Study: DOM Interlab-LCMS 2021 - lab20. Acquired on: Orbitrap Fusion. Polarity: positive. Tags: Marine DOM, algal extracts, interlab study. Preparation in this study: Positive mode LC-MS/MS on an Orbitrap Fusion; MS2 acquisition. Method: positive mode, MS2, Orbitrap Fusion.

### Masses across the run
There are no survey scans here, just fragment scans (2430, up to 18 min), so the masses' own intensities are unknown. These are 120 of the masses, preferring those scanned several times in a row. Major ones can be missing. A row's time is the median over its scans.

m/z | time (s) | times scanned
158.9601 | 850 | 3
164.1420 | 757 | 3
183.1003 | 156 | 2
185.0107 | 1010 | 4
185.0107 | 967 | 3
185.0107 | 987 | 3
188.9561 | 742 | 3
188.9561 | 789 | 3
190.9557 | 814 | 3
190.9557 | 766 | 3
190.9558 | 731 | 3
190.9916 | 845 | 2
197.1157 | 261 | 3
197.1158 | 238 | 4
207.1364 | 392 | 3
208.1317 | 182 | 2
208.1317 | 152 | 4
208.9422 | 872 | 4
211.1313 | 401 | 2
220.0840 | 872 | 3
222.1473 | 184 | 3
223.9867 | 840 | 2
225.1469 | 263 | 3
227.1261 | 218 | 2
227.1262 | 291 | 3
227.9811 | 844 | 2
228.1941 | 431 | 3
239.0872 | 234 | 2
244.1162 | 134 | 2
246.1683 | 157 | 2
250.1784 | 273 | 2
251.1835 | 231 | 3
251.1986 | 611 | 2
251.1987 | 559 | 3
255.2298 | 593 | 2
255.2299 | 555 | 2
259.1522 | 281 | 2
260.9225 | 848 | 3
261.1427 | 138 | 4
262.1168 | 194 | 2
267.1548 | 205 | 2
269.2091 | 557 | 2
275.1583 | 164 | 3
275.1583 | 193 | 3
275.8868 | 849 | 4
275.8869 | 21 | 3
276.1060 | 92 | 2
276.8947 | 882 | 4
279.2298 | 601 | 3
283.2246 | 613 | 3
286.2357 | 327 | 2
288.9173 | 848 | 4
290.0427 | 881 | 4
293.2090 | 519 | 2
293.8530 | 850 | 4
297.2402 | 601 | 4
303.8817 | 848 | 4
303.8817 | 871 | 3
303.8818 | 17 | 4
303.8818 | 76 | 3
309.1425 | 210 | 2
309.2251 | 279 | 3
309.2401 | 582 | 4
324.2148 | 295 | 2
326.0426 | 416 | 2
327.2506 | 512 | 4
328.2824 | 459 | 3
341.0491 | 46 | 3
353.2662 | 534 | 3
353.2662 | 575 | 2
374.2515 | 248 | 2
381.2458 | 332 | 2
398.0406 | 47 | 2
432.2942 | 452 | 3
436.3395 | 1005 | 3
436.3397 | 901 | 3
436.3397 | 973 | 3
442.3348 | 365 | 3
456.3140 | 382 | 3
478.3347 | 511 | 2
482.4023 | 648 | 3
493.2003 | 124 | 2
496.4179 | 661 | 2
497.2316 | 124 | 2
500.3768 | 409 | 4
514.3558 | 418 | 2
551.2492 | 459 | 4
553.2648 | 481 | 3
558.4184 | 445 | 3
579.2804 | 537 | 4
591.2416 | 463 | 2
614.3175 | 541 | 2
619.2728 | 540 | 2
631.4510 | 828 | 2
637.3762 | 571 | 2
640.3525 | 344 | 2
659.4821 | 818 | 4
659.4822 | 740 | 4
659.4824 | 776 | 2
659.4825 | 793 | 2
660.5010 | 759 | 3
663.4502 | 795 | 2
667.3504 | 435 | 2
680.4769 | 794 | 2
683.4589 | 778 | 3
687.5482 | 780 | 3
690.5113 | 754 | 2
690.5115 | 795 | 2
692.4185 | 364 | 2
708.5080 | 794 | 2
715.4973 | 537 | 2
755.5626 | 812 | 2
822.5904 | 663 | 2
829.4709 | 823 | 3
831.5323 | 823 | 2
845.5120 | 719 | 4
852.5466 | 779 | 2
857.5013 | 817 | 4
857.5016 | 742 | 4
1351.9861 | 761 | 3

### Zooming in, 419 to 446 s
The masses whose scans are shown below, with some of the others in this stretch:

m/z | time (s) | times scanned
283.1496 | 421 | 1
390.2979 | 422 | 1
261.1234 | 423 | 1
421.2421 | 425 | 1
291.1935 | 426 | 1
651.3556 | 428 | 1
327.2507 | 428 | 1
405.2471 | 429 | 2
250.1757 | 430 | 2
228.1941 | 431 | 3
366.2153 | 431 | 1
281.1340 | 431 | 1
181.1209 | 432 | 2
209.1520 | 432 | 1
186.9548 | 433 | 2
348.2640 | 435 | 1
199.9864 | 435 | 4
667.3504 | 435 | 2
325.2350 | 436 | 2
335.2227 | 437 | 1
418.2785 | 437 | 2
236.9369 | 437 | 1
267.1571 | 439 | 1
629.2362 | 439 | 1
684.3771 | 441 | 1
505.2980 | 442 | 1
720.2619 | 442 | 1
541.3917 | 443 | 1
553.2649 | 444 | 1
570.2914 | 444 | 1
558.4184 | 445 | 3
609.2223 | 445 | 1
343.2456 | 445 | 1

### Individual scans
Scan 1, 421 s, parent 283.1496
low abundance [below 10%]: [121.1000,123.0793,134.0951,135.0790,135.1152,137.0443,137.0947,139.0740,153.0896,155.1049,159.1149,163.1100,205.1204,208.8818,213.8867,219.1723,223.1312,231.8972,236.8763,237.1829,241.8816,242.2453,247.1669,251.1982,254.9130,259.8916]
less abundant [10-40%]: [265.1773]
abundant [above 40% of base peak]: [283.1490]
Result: Best ion formula, uncertain: C13H24NaO5+. Another ion of the same compound would help confirm this.

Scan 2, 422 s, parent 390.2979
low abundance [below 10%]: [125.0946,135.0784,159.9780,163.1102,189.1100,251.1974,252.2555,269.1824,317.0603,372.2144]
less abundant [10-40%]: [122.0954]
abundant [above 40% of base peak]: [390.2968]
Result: Best ion formula, uncertain: C24H40NO3+. (p = 0.68).
Assigned peaks: m/z 122.0954 C8H12N+; m/z 125.0946 C8H13O+; m/z 390.2968 precursor
Possible structures for C24H39NO3 [M+H]+ (probability): O=C(O)CCCCCCCCCCCCCCC(=O)NCCc1ccccc1 (in silico) 0.11; something else 0.89

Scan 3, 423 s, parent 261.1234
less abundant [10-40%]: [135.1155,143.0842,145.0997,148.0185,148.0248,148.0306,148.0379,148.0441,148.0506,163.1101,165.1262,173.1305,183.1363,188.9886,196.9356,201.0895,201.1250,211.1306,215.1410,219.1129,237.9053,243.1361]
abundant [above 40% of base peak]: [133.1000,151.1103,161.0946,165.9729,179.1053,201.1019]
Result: Mass differences fit C2H2O to 219.1129, C2H4O2 to 201.1019. Small ions: 173.1305 C13H17+, 165.1262 C11H17O+, 163.1101 C11H15O+, 151.1103 C10H15O+, 145.0997 C11H13+, 143.0842 C11H11+, 135.1155 C10H15+, 133.1000 C10H13+. Ranked ion formulas (unconfirmed): C12H22O4P+, score 0.20. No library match.

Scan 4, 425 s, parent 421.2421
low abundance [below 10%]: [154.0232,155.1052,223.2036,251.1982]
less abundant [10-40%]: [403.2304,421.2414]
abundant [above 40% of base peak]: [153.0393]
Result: Ion C21H33N4O5+, likely [M+H]+ of C21H32N4O5; structure open. (p = 0.86).
Assigned peaks: m/z 153.0393 C5H5N4O2+; m/z 155.1052 C9H15O2+; m/z 223.2036 C15H27O+; m/z 251.1982 C16H27O2+; m/z 403.2304 C21H31N4O4+ loss of H2O; m/z 421.2414 precursor

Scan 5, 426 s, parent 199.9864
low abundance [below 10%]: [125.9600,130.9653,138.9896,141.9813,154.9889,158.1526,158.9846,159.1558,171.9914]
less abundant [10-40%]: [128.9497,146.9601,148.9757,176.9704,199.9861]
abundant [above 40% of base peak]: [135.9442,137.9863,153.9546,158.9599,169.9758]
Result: Likely inorganic or metal-containing ion. (p = 0.80)

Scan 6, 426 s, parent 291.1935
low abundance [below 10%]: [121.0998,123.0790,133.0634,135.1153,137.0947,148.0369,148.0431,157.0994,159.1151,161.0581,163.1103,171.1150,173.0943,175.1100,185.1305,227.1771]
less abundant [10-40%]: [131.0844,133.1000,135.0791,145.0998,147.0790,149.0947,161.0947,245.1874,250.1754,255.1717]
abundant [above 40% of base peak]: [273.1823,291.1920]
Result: Ion formula C18H27O3+; adduct and structure open. (p = 1.00).
Assigned peaks: m/z 121.0998 C9H13+; m/z 123.0790 C8H11O+; m/z 131.0844 C10H11+; m/z 133.0634 C9H9O+; m/z 133.1000 C10H13+; m/z 135.0791 C9H11O+; m/z 135.1153 C10H15+; m/z 137.0947 C9H13O+; m/z 145.0998 C11H13+; m/z 147.0790 C10H11O+; m/z 149.0947 C10H13O+; m/z 157.0994 C12H13+; m/z 159.1151 C12H15+; m/z 161.0581 C10H9O2+; m/z 161.0947 C11H13O+; m/z 163.1103 C11H15O+; m/z 171.1150 C13H15+; m/z 173.0943 C12H13O+; m/z 175.1100 C12H15O+; m/z 185.1305 C14H17+; m/z 227.1771 C17H23+ loss of CH2O2 + H2O; m/z 245.1874 C17H25O+ loss of CH2O2; m/z 255.1717 C18H23O+ loss of 2 H2O; m/z 273.1823 C18H25O2+ loss of H2O; m/z 291.1920 precursor

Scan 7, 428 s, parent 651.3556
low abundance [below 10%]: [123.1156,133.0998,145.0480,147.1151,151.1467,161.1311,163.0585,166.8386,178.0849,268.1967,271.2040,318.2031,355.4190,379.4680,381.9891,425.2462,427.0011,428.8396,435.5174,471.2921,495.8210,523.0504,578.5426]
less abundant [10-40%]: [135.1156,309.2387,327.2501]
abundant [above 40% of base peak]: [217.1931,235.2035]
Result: Small ions: 163.0585 C6H11O5+, 161.1311 C12H17+, 151.1467 C11H19+, 147.1151 C11H15+, 145.0480 C6H9O4+, 135.1156 C10H15+, 133.0998 C10H13+, 123.1156 C9H15+. Ranked ion formulas (unconfirmed): C32H51N4O10+, score 0.14; C31H55O14+, score 0.10. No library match.

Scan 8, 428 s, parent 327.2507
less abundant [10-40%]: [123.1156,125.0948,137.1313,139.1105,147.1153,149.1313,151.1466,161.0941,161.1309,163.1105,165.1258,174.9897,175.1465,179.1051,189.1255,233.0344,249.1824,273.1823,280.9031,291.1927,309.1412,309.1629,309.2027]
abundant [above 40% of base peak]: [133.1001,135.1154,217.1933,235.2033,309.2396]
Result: Ion formula C19H35O4+; adduct and structure open. (p = 0.99).
Assigned peaks: m/z 123.1156 C9H15+; m/z 125.0948 C8H13O+; m/z 133.1001 C10H13+; m/z 135.1154 C10H15+; m/z 137.1313 C10H17+; m/z 139.1105 C9H15O+; m/z 147.1153 C11H15+; m/z 149.1313 C11H17+; m/z 151.1466 C11H19+; m/z 161.0941 C11H13O+; m/z 161.1309 C12H17+; m/z 163.1105 C11H15O+; m/z 165.1258 C11H17O+; m/z 175.1465 C13H19+; m/z 179.1051 C11H15O2+; m/z 217.1933 C16H25+; m/z 235.2033 C16H27O+ loss of C3H8O3; m/z 249.1824 C16H25O2+; m/z 309.2396 C19H33O3+ loss of H2O

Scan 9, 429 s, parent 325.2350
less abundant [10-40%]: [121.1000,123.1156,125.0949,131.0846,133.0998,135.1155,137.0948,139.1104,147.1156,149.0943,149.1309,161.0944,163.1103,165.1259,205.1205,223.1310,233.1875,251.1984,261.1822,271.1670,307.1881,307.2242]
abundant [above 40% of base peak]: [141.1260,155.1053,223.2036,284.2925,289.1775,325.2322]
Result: Best ion formula, uncertain: C19H33O4+. (p = 0.79).
Assigned peaks: m/z 121.1000 C9H13+; m/z 123.1156 C9H15+; m/z 125.0949 C8H13O+; m/z 131.0846 C10H11+; m/z 133.0998 C10H13+; m/z 135.1155 C10H15+; m/z 137.0948 C9H13O+; m/z 139.1104 C9H15O+; m/z 141.1260 C9H17O+; m/z 147.1156 C11H15+; m/z 149.0943 C10H13O+; m/z 149.1309 C11H17+; m/z 155.1053 C9H15O2+; m/z 161.0944 C11H13O+; m/z 163.1103 C11H15O+; m/z 165.1259 C11H17O+; m/z 223.1310 C13H19O3+; m/z 223.2036 C15H27O+; m/z 233.1875 C16H25O+ loss of C3H8O3; m/z 251.1984 C16H27O2+ loss of C3H6O2; m/z 261.1822 C17H25O2+; m/z 307.2242 C19H31O3+ loss of H2O; m/z 325.2322 precursor

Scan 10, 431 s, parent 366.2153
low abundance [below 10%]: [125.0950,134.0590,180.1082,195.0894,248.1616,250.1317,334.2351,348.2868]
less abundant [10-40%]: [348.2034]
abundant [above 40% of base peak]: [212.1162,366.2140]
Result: Ion C22H28N3O2+, likely [M+H]+ of C22H27N3O2; structure open. (p = 0.85). Class: Benzene and substituted derivatives.
Assigned peaks: m/z 134.0590 C8H8NO+; m/z 212.1162 C13H14N3+; m/z 250.1317 C16H16N3+; m/z 348.2034 C22H26N3O+ loss of H2O; m/z 366.2140 precursor

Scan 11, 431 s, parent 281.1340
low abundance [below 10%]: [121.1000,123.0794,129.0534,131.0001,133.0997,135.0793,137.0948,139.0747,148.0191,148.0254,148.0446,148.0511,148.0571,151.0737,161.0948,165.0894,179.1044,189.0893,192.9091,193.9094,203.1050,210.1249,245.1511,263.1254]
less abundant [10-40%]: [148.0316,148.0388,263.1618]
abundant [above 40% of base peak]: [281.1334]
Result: Ion formula C13H22NaO5+; adduct and structure open. Another ion of the same compound would help confirm this.

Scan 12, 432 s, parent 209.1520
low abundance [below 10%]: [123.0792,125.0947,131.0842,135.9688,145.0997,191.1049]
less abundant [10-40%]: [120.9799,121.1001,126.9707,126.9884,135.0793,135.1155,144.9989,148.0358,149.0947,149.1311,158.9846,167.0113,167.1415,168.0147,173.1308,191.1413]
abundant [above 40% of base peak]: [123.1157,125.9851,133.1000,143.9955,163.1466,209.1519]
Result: Ion C13H21O2+, likely [M+H]+ of C13H20O2; structure open. (p = 0.78).
Assigned peaks: m/z 121.1001 C9H13+ loss of C4H8O2; m/z 123.0792 C8H11O+ loss of C5H10O; m/z 123.1157 C9H15+ loss of C4H6O2; m/z 125.0947 C8H13O+ loss of C5H8O; m/z 131.0842 C10H11+; m/z 133.1000 C10H13+ loss of C3H8O2; m/z 135.0793 C9H11O+ loss of C4H10O; m/z 135.1155 C10H15+ loss of C3H6O2; m/z 145.0997 C11H13+; m/z 149.0947 C10H13O+ loss of C3H8O; m/z 149.1311 C11H17+ loss of C2H4O2; m/z 163.1466 C12H19+ loss of CH2O2; m/z 167.1415 C11H19O+ loss of C2H2O; m/z 173.1308 C13H17+ loss of 2 H2O; m/z 191.1413 C13H19O+ loss of H2O; m/z 209.1519 precursor

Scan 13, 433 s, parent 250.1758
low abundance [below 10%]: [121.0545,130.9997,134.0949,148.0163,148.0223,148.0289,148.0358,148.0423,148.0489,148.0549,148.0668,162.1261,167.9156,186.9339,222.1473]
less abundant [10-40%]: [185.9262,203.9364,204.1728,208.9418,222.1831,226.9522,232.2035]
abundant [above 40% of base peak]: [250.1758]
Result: Best ion formula, uncertain: C13H25NNaO2+. Another ion of the same compound would help confirm this.

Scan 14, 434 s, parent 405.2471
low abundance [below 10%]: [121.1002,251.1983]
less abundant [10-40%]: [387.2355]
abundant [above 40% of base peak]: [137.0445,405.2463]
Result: Ion C21H33N4O4+, likely [M+H]+ of C21H32N4O4; structure open. (p = 0.81).
Assigned peaks: m/z 137.0445 C5H5N4O+; m/z 387.2355 C21H31N4O3+ loss of H2O; m/z 405.2463 precursor
Possible structures for C21H32N4O4 [M+H]+ (probability): O=C(O)CCCCCCCCCCCCCCC(=O)n1cnc2c(=O)[nH]cnc21 (in silico) 0.07; CCCCCCC(C(=O)CCCCCCCC(=O)O)n1cnc2c(=O)[nH]cnc21 (in silico) 0.03; something else 0.90

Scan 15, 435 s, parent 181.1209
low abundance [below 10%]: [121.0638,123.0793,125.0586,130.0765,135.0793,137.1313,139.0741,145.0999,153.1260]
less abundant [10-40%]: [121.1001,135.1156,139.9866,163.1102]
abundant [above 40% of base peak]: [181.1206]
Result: [M+H]+ of C11H16O2; best candidate, uncertain: Dihydroactinidiolide, CC1(C)CCCC2(C)OC(=O)C=C12. (p = 0.57).
Assigned peaks: m/z 121.0638 C8H9O+ loss of C3H8O; m/z 121.1001 C9H13+ loss of C2H4O2; m/z 123.0793 C8H11O+ loss of C3H6O; m/z 125.0586 C7H9O2+ loss of C4H8; m/z 135.1156 C10H15+ loss of CH2O2; m/z 137.1313 C10H17+ loss of CO2; m/z 139.0741 C8H11O2+ loss of C3H6; m/z 145.0999 C11H13+ loss of 2 H2O; m/z 153.1260 C10H17O+ loss of CO; m/z 163.1102 C11H15O+ loss of H2O; m/z 181.1206 precursor
Possible structures for C11H16O2 [M+H]+ (probability): Dihydroactinidiolide, CC1(C)CCCC2(C)OC(=O)C=C12 0.57; 4-[(Z)-hex-1-enyl]-2-methyl-2H-furan-5-one, CCCCC=CC1=CC(C)OC1=O 0.06; 6,6,7a-trimethyl-5,7-dihydro-1H-cyclopenta[c]pyran-3-one, CC1(C)CC2=CC(=O)OCC2(C)C1 0.03; something else 0.34

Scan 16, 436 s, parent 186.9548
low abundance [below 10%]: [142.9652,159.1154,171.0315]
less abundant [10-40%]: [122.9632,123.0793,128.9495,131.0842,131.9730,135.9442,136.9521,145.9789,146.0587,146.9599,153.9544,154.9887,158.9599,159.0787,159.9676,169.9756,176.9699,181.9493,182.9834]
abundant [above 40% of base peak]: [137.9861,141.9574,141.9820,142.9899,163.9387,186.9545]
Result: Likely inorganic or metal-containing ion. (p = 0.80)

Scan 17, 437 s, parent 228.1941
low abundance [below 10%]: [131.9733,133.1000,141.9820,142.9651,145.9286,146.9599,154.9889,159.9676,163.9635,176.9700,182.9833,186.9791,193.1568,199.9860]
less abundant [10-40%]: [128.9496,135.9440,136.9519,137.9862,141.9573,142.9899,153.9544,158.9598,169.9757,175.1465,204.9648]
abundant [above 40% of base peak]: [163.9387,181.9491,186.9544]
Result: Best ion formula, uncertain: C13H26NO2+. Much of the strong signal is not assigned to this ion.

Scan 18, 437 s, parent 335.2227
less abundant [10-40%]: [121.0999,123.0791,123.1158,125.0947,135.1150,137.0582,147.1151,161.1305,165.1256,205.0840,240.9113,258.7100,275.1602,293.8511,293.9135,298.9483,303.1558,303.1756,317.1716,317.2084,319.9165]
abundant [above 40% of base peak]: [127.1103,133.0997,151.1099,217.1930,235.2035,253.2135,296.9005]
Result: Ranked ion formulas (unconfirmed): C17H35O4S+, score 0.87. Top candidate: [M+H]+ of C17H34O4S. Under C17H35O4S+: assigned ions: 253.2135 C16H29O2+, 235.2035 C16H27O+, 217.1930 C16H25+, 165.1256 C11H17O+, 161.1305 C12H17+, 151.1099 C10H15O+, 147.1151 C11H15+, 137.0582 C8H9O2+, 135.1150 C10H15+, 133.0997 C10H13+, 127.1103 C8H15O+, 125.0947 C8H13O+, 123.1158 C9H15+, 123.0791 C8H11O+, 121.0999 C9H13+. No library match.

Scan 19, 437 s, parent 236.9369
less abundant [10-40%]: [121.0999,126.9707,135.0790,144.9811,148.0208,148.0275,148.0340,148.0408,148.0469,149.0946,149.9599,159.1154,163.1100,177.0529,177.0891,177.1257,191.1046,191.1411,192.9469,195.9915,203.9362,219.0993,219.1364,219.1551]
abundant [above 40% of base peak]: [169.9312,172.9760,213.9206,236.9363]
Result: Likely inorganic or metal-containing ion. (p = 0.80)

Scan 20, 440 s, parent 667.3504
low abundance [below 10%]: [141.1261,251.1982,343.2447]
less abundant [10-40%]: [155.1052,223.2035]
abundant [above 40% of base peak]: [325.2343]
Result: Small ions: 155.1052 C9H15O2+, 141.1261 C9H17O+. Ranked ion formulas (unconfirmed): C31H55O15+, score 0.30. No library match.

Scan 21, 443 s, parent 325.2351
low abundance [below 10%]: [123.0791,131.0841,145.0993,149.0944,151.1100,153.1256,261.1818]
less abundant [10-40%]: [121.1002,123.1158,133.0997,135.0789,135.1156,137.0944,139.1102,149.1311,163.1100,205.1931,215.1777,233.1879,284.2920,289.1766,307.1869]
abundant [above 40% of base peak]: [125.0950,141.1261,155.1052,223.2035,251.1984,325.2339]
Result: Best ion formula, uncertain: C19H33O4+. (p = 0.79).
Assigned peaks: m/z 121.1002 C9H13+; m/z 123.0791 C8H11O+; m/z 123.1158 C9H15+; m/z 125.0950 C8H13O+; m/z 131.0841 C10H11+; m/z 133.0997 C10H13+; m/z 135.0789 C9H11O+; m/z 135.1156 C10H15+; m/z 137.0944 C9H13O+; m/z 139.1102 C9H15O+; m/z 141.1261 C9H17O+; m/z 145.0993 C11H13+; m/z 149.0944 C10H13O+; m/z 149.1311 C11H17+; m/z 151.1100 C10H15O+; m/z 153.1256 C10H17O+; m/z 155.1052 C9H15O2+; m/z 163.1100 C11H15O+; m/z 205.1931 C15H25+; m/z 215.1777 C16H23+; m/z 223.2035 C15H27O+; m/z 233.1879 C16H25O+ loss of C3H8O3; m/z 251.1984 C16H27O2+ loss of C3H6O2; m/z 261.1818 C17H25O2+; m/z 325.2339 precursor

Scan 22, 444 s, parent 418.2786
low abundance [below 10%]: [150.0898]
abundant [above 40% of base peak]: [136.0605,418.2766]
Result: Ion C22H36N5O3+, likely [M+H]+ of C22H35N5O3; structure open. (p = 0.75).
Assigned peaks: m/z 136.0605 C5H6N5+; m/z 150.0898 C9H12NO+; m/z 418.2766 precursor

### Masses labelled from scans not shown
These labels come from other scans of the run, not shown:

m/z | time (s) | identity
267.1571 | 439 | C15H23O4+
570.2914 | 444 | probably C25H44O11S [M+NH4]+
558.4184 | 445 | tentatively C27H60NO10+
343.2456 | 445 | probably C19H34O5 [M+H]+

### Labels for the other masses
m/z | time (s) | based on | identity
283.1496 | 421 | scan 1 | tentatively C13H24NaO5+
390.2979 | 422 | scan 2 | tentatively C24H40NO3+
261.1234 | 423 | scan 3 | unlabelled
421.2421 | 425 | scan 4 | probably C21H32N4O5 [M+H]+
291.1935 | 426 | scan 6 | C18H27O3+
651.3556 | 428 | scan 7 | unlabelled
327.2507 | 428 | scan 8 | C19H35O4+
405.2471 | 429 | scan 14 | probably C21H32N4O4 [M+H]+
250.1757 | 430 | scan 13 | tentatively C13H25NNaO2+
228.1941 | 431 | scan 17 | tentatively C13H26NO2+ (the spectrum may be mixed)
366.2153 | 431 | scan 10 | probably C22H27N3O2 [M+H]+
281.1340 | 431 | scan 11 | probably C13H22NaO5+
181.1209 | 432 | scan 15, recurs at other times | tentatively Dihydroactinidiolide, C11H16O2 [M+H]+ (perhaps background, or a peak's tail)
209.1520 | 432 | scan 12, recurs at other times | probably C13H20O2 [M+H]+ (perhaps background, or a peak's tail)
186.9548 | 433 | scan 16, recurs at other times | probably an inorganic or metal-containing ion (perhaps background, or a peak's tail)
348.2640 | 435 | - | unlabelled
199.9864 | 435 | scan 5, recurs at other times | probably an inorganic or metal-containing ion (perhaps background, or a peak's tail)
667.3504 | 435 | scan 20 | unlabelled
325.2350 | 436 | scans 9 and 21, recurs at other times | tentatively C19H33O4+ (perhaps background, or a peak's tail)
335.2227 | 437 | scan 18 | unlabelled
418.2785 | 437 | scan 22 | probably C22H35N5O3 [M+H]+
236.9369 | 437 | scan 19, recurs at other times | probably an inorganic or metal-containing ion (perhaps background, or a peak's tail)
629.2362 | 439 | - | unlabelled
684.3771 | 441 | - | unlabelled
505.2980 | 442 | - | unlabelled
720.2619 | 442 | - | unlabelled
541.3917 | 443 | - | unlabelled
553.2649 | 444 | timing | probably [M+H]+ of the molecule that gives 570.2914 (C25H44O11S)
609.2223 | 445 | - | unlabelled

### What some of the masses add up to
- At 444 s, 2 masses probably come from one molecule, C25H44O11S: 570.2914 [M+NH4]+ and 553.2649 [M+H]+.